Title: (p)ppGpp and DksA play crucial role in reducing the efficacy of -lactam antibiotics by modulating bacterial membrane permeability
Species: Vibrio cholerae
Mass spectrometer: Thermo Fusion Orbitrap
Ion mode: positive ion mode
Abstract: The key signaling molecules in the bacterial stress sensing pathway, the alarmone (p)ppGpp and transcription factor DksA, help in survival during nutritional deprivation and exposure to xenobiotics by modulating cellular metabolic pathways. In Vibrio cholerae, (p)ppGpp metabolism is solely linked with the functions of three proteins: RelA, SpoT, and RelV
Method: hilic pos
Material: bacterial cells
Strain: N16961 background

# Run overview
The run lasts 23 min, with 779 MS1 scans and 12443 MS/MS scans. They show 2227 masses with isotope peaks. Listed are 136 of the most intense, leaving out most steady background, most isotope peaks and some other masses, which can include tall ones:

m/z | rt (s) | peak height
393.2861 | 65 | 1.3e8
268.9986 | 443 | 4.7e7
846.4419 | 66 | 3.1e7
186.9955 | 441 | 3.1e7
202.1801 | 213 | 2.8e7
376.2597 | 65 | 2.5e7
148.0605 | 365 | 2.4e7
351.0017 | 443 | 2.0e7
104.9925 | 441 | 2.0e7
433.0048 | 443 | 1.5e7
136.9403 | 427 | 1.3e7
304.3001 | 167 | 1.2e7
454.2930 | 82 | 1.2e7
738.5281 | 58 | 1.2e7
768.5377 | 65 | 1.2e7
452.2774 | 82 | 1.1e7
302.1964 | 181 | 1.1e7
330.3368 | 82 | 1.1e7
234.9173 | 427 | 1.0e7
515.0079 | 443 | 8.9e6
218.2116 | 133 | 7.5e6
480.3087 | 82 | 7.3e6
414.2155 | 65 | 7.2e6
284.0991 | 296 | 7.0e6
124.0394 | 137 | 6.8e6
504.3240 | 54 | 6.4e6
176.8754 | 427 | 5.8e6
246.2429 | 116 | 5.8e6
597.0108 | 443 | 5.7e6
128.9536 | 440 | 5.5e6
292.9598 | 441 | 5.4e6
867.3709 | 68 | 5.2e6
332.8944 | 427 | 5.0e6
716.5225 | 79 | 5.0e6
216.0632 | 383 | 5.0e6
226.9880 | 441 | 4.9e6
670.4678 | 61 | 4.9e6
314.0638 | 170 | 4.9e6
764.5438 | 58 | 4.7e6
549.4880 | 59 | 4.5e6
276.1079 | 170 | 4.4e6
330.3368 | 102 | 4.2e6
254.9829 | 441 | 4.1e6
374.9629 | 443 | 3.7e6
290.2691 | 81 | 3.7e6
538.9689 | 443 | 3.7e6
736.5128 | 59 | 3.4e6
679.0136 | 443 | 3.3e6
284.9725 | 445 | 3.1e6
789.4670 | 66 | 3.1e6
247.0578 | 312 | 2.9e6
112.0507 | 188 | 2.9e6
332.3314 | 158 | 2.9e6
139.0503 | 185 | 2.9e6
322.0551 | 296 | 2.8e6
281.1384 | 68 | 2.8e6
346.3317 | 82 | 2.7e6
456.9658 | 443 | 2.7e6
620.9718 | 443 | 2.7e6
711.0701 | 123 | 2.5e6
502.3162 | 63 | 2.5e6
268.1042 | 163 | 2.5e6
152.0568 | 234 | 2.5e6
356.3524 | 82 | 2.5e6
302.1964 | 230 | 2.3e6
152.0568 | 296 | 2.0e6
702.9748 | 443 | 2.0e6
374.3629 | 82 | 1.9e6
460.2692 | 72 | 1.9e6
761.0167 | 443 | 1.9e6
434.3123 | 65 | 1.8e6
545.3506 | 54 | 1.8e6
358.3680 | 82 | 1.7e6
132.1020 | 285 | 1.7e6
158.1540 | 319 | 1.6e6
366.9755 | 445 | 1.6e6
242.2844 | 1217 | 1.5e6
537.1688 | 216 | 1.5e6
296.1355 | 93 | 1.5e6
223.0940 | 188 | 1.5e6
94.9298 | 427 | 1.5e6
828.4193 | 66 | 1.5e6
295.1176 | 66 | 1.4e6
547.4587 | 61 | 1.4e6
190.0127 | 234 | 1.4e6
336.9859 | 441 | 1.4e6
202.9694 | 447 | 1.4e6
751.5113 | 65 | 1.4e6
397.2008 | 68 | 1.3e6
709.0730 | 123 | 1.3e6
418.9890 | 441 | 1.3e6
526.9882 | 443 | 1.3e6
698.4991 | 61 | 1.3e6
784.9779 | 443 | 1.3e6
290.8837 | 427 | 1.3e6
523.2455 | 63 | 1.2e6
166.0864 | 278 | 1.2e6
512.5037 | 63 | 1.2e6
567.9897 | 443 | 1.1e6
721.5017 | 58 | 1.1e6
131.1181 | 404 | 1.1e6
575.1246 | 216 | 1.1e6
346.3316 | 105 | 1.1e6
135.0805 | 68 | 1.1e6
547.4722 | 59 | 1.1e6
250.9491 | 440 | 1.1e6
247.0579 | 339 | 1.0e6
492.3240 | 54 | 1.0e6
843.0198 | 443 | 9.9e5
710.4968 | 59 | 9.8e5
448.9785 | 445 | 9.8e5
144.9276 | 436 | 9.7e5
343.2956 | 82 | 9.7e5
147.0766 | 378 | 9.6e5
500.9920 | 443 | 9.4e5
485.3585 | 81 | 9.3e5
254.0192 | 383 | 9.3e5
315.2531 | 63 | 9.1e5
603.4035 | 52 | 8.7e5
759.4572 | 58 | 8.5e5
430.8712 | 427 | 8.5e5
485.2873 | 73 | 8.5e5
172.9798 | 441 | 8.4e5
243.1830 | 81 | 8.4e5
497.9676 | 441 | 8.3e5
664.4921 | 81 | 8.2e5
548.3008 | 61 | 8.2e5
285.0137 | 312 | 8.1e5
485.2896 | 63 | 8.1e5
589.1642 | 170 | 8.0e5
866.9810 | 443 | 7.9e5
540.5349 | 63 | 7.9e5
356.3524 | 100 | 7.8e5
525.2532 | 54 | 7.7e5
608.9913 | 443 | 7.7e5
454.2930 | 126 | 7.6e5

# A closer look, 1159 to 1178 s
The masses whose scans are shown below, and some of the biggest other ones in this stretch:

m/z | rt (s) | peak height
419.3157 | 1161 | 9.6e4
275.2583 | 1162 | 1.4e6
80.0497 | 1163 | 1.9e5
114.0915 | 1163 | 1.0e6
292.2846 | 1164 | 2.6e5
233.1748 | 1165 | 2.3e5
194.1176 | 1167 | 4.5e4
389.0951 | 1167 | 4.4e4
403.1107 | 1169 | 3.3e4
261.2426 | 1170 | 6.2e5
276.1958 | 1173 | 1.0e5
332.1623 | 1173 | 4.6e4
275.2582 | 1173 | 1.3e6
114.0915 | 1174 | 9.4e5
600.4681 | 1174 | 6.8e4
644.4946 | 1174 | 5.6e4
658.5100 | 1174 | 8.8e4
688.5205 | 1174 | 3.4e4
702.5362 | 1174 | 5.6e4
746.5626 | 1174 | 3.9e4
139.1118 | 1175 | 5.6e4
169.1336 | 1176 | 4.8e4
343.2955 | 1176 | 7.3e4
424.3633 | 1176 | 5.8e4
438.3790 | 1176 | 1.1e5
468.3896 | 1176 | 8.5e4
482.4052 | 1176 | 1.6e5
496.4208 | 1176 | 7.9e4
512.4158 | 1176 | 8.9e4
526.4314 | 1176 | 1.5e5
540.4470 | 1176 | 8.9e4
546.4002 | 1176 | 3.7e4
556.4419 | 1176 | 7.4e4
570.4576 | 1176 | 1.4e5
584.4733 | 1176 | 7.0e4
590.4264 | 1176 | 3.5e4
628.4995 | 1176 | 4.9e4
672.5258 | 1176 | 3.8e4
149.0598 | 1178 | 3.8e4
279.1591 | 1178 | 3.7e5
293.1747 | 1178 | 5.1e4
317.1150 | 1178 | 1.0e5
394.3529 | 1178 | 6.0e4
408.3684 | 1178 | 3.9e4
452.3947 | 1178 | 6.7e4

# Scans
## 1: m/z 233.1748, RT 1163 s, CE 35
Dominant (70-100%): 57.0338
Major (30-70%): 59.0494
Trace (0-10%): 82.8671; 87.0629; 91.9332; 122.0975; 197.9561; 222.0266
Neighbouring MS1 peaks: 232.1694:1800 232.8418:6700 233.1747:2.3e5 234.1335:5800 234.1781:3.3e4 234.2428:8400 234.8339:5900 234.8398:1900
Ion formula C12H25O4+; adduct and structure open. Confidence 0.92.
Peak formulas, by exact mass: 57.0338 = C3H5O+; 59.0494 = C3H7O+
Chance of each structure: Tetrapropylene glycol, CC(O)COC(C)COC(C)COC(C)CO as [M+H-H2O]+, p=11%; 3-[3-(3-prop-2-enoxypropoxy)propoxy]propan-1-ol, C=CCOCCCOCCCOCCCO as [M+H]+, p=4%; something else, p=85%

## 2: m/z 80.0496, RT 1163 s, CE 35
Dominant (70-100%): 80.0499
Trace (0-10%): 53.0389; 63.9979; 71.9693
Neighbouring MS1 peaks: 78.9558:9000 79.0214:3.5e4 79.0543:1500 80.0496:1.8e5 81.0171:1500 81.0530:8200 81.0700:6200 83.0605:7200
Ion formula C5H6N+; adduct and structure open. Possibly formed in the source. Confidence 1.00.
Peak formulas, by exact mass: 53.0389 = C4H5+ (loss of HCN); 80.0499 = C5H6N+ precursor

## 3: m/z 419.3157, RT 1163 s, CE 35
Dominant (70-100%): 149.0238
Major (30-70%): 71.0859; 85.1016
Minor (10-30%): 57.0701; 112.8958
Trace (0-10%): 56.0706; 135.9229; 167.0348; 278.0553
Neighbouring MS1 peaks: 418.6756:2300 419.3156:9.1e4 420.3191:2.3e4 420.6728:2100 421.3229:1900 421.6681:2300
Formula only (level 4): ion C26H43O4+; adduct uncertain.
Peak formulas, by exact mass: 57.0701 = C4H9+; 71.0859 = C5H11+; 85.1016 = C6H13+; 149.0238 = C8H5O3+; 167.0348 = C8H7O4+

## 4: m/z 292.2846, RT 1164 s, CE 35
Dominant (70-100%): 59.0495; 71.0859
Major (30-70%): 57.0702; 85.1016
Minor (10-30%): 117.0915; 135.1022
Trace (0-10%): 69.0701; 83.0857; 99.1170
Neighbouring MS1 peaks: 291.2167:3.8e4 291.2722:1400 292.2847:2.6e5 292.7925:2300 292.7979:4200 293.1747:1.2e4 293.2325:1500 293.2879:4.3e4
Likely formula C16H34O3 ([M+NH4]+, ion C16H38NO3+). Confidence 0.95.
Peak formulas, by exact mass: 57.0702 = C4H9+; 59.0495 = C3H7O+; 69.0701 = C5H9+; 71.0859 = C5H11+; 85.1016 = C6H13+; 99.1170 = C7H15+; 117.0915 = C6H13O2+; 135.1022 = C6H15O3+

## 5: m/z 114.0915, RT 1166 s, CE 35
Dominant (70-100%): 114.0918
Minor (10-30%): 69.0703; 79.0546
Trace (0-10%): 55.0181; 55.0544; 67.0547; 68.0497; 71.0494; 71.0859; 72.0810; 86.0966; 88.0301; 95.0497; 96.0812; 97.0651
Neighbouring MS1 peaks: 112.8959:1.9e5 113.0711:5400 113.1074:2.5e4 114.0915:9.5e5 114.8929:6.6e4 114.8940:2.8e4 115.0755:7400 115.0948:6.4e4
Ion formula C6H12NO+; adduct and structure open. Confidence 1.00.
Peak formulas, by exact mass: 55.0544 = C4H7+ (loss of C2H5NO); 67.0547 = C5H7+ (loss of CH5NO); 68.0497 = C4H6N+ (loss of C2H6O); 69.0703 = C5H9+ (loss of CH3NO); 71.0494 = C4H7O+ (loss of C2H5N); 71.0859 = C5H11+ (loss of HNCO); 72.0810 = C4H10N+ (loss of C2H2O); 79.0546 = C6H7+ (loss of H2O + NH3); 86.0966 = C5H12N+ (loss of CO); 96.0812 = C6H10N+ (loss of H2O); 97.0651 = C6H9O+ (loss of NH3); 114.0918 = C6H12NO+ precursor

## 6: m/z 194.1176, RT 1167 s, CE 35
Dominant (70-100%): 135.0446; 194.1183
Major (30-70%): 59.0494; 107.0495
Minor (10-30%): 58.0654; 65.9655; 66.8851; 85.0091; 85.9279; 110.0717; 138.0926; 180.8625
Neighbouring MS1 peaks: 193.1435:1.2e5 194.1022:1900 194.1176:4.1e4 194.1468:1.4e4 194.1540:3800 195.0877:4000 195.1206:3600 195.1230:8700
Ion formula C11H16NO2+; adduct and structure open. Confidence 1.00.
Peak formulas, by exact mass: 58.0654 = C3H8N+; 59.0494 = C3H7O+; 107.0495 = C7H7O+ (loss of C4H9NO); 135.0446 = C8H7O2+ (loss of C3H9N); 138.0926 = C8H12NO+ (loss of C3H4O); 194.1183 = C11H16NO2+ precursor
Chance of each structure for C11H16NO2 [M]+: (4-carboxyphenyl)methyl-trimethylazanium, C[N+](C)(C)Cc1ccc(C(=O)O)cc1, p=33%; something else, p=67%

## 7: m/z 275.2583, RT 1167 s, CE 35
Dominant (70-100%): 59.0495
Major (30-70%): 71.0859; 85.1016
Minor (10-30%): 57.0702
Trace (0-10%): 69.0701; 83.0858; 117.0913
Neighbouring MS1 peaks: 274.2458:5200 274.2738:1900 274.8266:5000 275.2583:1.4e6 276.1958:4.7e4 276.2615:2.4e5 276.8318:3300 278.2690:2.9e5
Likely formula C16H34O3 ([M+H]+, ion C16H35O3+). Confidence 0.99.
Peak formulas, by exact mass: 57.0702 = C4H9+; 59.0495 = C3H7O+; 69.0701 = C5H9+; 71.0859 = C5H11+; 83.0858 = C6H11+; 85.1016 = C6H13+; 117.0913 = C6H13O2+
Chance of each structure for C16H34O3 [M+H]+: 1-(1-decoxypropan-2-yloxy)propan-2-ol, CCCCCCCCCCOCC(C)OCC(C)O, p=11%; CC(C)CCCC(C)CCOCC(C)OCC(C)O (in silico), p=8%; something else, p=81%

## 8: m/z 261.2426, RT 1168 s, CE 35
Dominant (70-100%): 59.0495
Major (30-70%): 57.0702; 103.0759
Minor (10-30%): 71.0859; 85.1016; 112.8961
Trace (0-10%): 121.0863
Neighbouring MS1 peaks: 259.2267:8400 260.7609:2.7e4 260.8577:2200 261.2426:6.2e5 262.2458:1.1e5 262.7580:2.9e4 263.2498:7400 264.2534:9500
Likely formula C15H32O3 ([M+H]+, ion C15H33O3+). Confidence 0.97.
Peak formulas, by exact mass: 57.0702 = C4H9+; 59.0495 = C3H7O+; 71.0859 = C5H11+; 85.1016 = C6H13+; 103.0759 = C5H11O2+
Chance of each structure for C15H32O3 [M+H]+: 1-[2-(2-methoxyethoxy)ethoxy]decane, CCCCCCCCCCOCCOCCOC, p=45%; something else, p=55%

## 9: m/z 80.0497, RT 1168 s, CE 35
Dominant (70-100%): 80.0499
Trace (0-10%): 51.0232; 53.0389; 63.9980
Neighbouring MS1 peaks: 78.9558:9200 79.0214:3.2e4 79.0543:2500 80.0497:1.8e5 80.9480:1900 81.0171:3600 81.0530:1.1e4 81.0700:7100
Ion formula C5H6N+; adduct and structure open. Possibly formed in the source. Confidence 1.00.
Peak formulas, by exact mass: 51.0232 = C4H3+ (loss of CH3N); 53.0389 = C4H5+ (loss of HCN); 80.0499 = C5H6N+ precursor

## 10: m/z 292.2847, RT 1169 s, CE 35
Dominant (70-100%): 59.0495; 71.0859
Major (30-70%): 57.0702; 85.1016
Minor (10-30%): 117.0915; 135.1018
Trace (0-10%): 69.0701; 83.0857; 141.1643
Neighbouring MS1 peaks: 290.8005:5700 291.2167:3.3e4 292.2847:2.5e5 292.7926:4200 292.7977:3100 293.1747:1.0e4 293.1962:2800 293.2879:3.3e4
Likely formula C16H34O3 ([M+NH4]+, ion C16H38NO3+). Confidence 0.95.
Peak formulas, by exact mass: 57.0702 = C4H9+; 59.0495 = C3H7O+; 69.0701 = C5H9+; 71.0859 = C5H11+; 85.1016 = C6H13+; 117.0915 = C6H13O2+; 135.1018 = C6H15O3+

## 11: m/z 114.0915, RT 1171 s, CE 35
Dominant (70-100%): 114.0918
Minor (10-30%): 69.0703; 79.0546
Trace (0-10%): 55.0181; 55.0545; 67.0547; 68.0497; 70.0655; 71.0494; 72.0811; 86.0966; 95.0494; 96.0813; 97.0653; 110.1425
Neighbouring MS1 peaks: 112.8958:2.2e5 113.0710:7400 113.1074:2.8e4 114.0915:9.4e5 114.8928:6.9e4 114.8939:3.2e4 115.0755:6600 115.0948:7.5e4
Ion formula C6H12NO+; adduct and structure open. Confidence 1.00.
Peak formulas, by exact mass: 55.0181 = C3H3O+ (loss of C3H9N); 55.0545 = C4H7+ (loss of C2H5NO); 67.0547 = C5H7+ (loss of CH5NO); 68.0497 = C4H6N+ (loss of C2H6O); 69.0703 = C5H9+ (loss of CH3NO); 70.0655 = C4H8N+ (loss of C2H4O); 71.0494 = C4H7O+ (loss of C2H5N); 72.0811 = C4H10N+ (loss of C2H2O); 79.0546 = C6H7+ (loss of H2O + NH3); 86.0966 = C5H12N+ (loss of CO); 96.0813 = C6H10N+ (loss of H2O); 97.0653 = C6H9O+ (loss of NH3); 114.0918 = C6H12NO+ precursor

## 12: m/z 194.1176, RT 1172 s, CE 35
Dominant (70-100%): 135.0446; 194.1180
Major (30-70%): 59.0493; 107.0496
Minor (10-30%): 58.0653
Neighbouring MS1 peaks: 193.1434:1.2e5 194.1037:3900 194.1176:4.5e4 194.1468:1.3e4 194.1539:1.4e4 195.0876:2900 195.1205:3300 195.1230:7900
Ion formula C11H16NO2+; adduct and structure open. Confidence 1.00.
Peak formulas, by exact mass: 58.0653 = C3H8N+; 59.0493 = C3H7O+; 107.0496 = C7H7O+ (loss of C4H9NO); 135.0446 = C8H7O2+ (loss of C3H9N); 194.1180 = C11H16NO2+ precursor
Chance of each structure for C11H16NO2 [M]+: (4-carboxyphenyl)methyl-trimethylazanium, C[N+](C)(C)Cc1ccc(C(=O)O)cc1, p=33%; something else, p=67%

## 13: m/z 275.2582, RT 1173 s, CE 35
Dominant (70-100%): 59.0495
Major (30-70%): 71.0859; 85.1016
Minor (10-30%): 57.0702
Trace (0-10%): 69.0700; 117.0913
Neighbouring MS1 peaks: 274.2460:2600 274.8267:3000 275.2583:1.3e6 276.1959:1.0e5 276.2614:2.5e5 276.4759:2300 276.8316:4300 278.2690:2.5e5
Likely formula C16H34O3 ([M+H]+, ion C16H35O3+). Confidence 0.99.
Peak formulas, by exact mass: 57.0702 = C4H9+; 59.0495 = C3H7O+; 69.0700 = C5H9+; 71.0859 = C5H11+; 85.1016 = C6H13+; 117.0913 = C6H13O2+
Chance of each structure for C16H34O3 [M+H]+: 1-(1-decoxypropan-2-yloxy)propan-2-ol, CCCCCCCCCCOCC(C)OCC(C)O, p=11%; CC(C)CCCC(C)CCOCC(C)OCC(C)O (in silico), p=8%; something else, p=81%

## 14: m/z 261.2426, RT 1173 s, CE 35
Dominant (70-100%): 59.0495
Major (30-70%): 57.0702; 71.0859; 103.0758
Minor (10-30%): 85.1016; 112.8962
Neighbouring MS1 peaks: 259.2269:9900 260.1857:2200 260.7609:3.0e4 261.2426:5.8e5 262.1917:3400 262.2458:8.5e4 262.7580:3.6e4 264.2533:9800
Likely formula C15H32O3 ([M+H]+, ion C15H33O3+). Confidence 0.97.
Peak formulas, by exact mass: 57.0702 = C4H9+; 59.0495 = C3H7O+; 71.0859 = C5H11+; 85.1016 = C6H13+; 103.0758 = C5H11O2+
Chance of each structure for C15H32O3 [M+H]+: 1-[2-(2-methoxyethoxy)ethoxy]decane, CCCCCCCCCCOCCOCCOC, p=45%; something else, p=55%

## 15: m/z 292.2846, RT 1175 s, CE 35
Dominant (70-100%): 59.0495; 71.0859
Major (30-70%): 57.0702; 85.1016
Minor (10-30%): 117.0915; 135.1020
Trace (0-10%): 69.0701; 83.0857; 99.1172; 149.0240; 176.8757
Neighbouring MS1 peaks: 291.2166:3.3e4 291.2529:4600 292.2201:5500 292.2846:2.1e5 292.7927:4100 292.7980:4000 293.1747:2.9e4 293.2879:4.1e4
Likely formula C16H34O3 ([M+NH4]+, ion C16H38NO3+). Confidence 0.95.
Peak formulas, by exact mass: 57.0702 = C4H9+; 59.0495 = C3H7O+; 69.0701 = C5H9+; 71.0859 = C5H11+; 85.1016 = C6H13+; 99.1172 = C7H15+; 117.0915 = C6H13O2+; 135.1020 = C6H15O3+

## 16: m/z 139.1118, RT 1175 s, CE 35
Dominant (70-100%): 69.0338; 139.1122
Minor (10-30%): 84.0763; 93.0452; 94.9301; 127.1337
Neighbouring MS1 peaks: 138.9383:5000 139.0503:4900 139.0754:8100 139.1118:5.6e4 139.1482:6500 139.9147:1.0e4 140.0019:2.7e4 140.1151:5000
Ion formula C9H15O+; adduct and structure open. Confidence 1.00.
Peak formulas, by exact mass: 69.0338 = C4H5O+ (loss of C5H10); 139.1122 = C9H15O+ precursor
Chance of each structure for C9H14O [M+H]+: Isophorone, CC1=CC(=O)CC(C)(C)C1, p=34%; something else, p=66%

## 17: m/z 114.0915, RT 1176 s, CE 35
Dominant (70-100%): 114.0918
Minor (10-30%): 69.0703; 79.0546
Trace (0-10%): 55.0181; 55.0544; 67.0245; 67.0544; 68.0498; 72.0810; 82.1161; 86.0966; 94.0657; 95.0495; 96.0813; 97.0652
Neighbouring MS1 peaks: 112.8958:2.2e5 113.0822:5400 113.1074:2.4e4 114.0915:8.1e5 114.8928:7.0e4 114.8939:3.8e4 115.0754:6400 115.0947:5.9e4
Ion formula C6H12NO+; adduct and structure open. Confidence 1.00.
Peak formulas, by exact mass: 55.0181 = C3H3O+ (loss of C3H9N); 55.0544 = C4H7+ (loss of C2H5NO); 67.0544 = C5H7+ (loss of CH5NO); 68.0498 = C4H6N+ (loss of C2H6O); 69.0703 = C5H9+ (loss of CH3NO); 72.0810 = C4H10N+ (loss of C2H2O); 79.0546 = C6H7+ (loss of H2O + NH3); 86.0966 = C5H12N+ (loss of CO); 96.0813 = C6H10N+ (loss of H2O); 97.0652 = C6H9O+ (loss of NH3); 114.0918 = C6H12NO+ precursor

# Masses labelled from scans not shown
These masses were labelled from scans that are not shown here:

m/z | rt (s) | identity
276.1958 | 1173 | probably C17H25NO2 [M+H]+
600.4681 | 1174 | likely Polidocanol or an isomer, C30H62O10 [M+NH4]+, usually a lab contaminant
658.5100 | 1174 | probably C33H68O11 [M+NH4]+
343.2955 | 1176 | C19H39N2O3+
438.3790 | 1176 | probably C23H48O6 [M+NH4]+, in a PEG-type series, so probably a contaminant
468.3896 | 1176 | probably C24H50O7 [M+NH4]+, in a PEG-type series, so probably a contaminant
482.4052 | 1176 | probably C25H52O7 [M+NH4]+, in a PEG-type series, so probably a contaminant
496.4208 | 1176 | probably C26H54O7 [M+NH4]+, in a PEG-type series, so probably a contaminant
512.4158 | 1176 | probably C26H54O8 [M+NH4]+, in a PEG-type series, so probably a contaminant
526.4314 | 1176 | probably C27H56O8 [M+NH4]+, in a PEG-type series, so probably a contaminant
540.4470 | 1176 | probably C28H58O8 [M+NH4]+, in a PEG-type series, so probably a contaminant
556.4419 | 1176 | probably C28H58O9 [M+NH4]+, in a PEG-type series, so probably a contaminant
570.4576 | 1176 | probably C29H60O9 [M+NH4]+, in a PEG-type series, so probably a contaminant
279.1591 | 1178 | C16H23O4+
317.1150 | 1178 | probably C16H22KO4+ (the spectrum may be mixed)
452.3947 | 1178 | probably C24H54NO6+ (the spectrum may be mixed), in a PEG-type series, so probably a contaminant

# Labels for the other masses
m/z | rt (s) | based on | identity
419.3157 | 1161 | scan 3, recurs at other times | C26H43O4+ (perhaps background, or a peak's tail)
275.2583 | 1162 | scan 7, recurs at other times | probably C16H34O3 [M+H]+ (perhaps background, or a peak's tail)
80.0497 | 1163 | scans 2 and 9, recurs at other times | C5H6N+ (perhaps background, or a peak's tail)
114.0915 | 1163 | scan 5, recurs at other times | C6H12NO+ (perhaps background, or a peak's tail)
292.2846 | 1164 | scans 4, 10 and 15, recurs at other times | probably C16H34O3 [M+NH4]+ (perhaps background, or a peak's tail)
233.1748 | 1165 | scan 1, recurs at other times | C12H25O4+ (perhaps background, or a peak's tail)
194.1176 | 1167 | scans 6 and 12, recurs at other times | C11H16NO2+ (perhaps background, or a peak's tail)
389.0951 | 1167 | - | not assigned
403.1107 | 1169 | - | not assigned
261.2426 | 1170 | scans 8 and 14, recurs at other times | probably C15H32O3 [M+H]+ (perhaps background, or a peak's tail)
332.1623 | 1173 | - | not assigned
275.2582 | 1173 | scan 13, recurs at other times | probably C16H34O3 [M+H]+ (perhaps background, or a peak's tail)
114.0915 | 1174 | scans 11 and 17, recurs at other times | C6H12NO+ (perhaps background, or a peak's tail)
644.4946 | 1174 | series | likely an ethoxylated polymer, in a series with steps of C2H4O
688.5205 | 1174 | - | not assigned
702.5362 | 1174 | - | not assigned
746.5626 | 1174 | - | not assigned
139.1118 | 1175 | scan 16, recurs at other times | C9H15O+ (perhaps background, or a peak's tail)
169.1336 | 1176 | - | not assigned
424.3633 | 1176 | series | likely an ethoxylated polymer, in a series with steps of C2H4O
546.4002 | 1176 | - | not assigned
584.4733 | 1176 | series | likely an ethoxylated polymer, in a series with steps of C2H4O
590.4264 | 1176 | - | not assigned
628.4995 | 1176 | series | likely an ethoxylated polymer, in a series with steps of C2H4O
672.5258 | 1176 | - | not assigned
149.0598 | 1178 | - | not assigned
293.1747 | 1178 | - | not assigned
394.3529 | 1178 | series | likely an ethoxylated polymer, in a series with steps of C2H4O
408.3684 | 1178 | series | likely an ethoxylated polymer, in a series with steps of C2H4O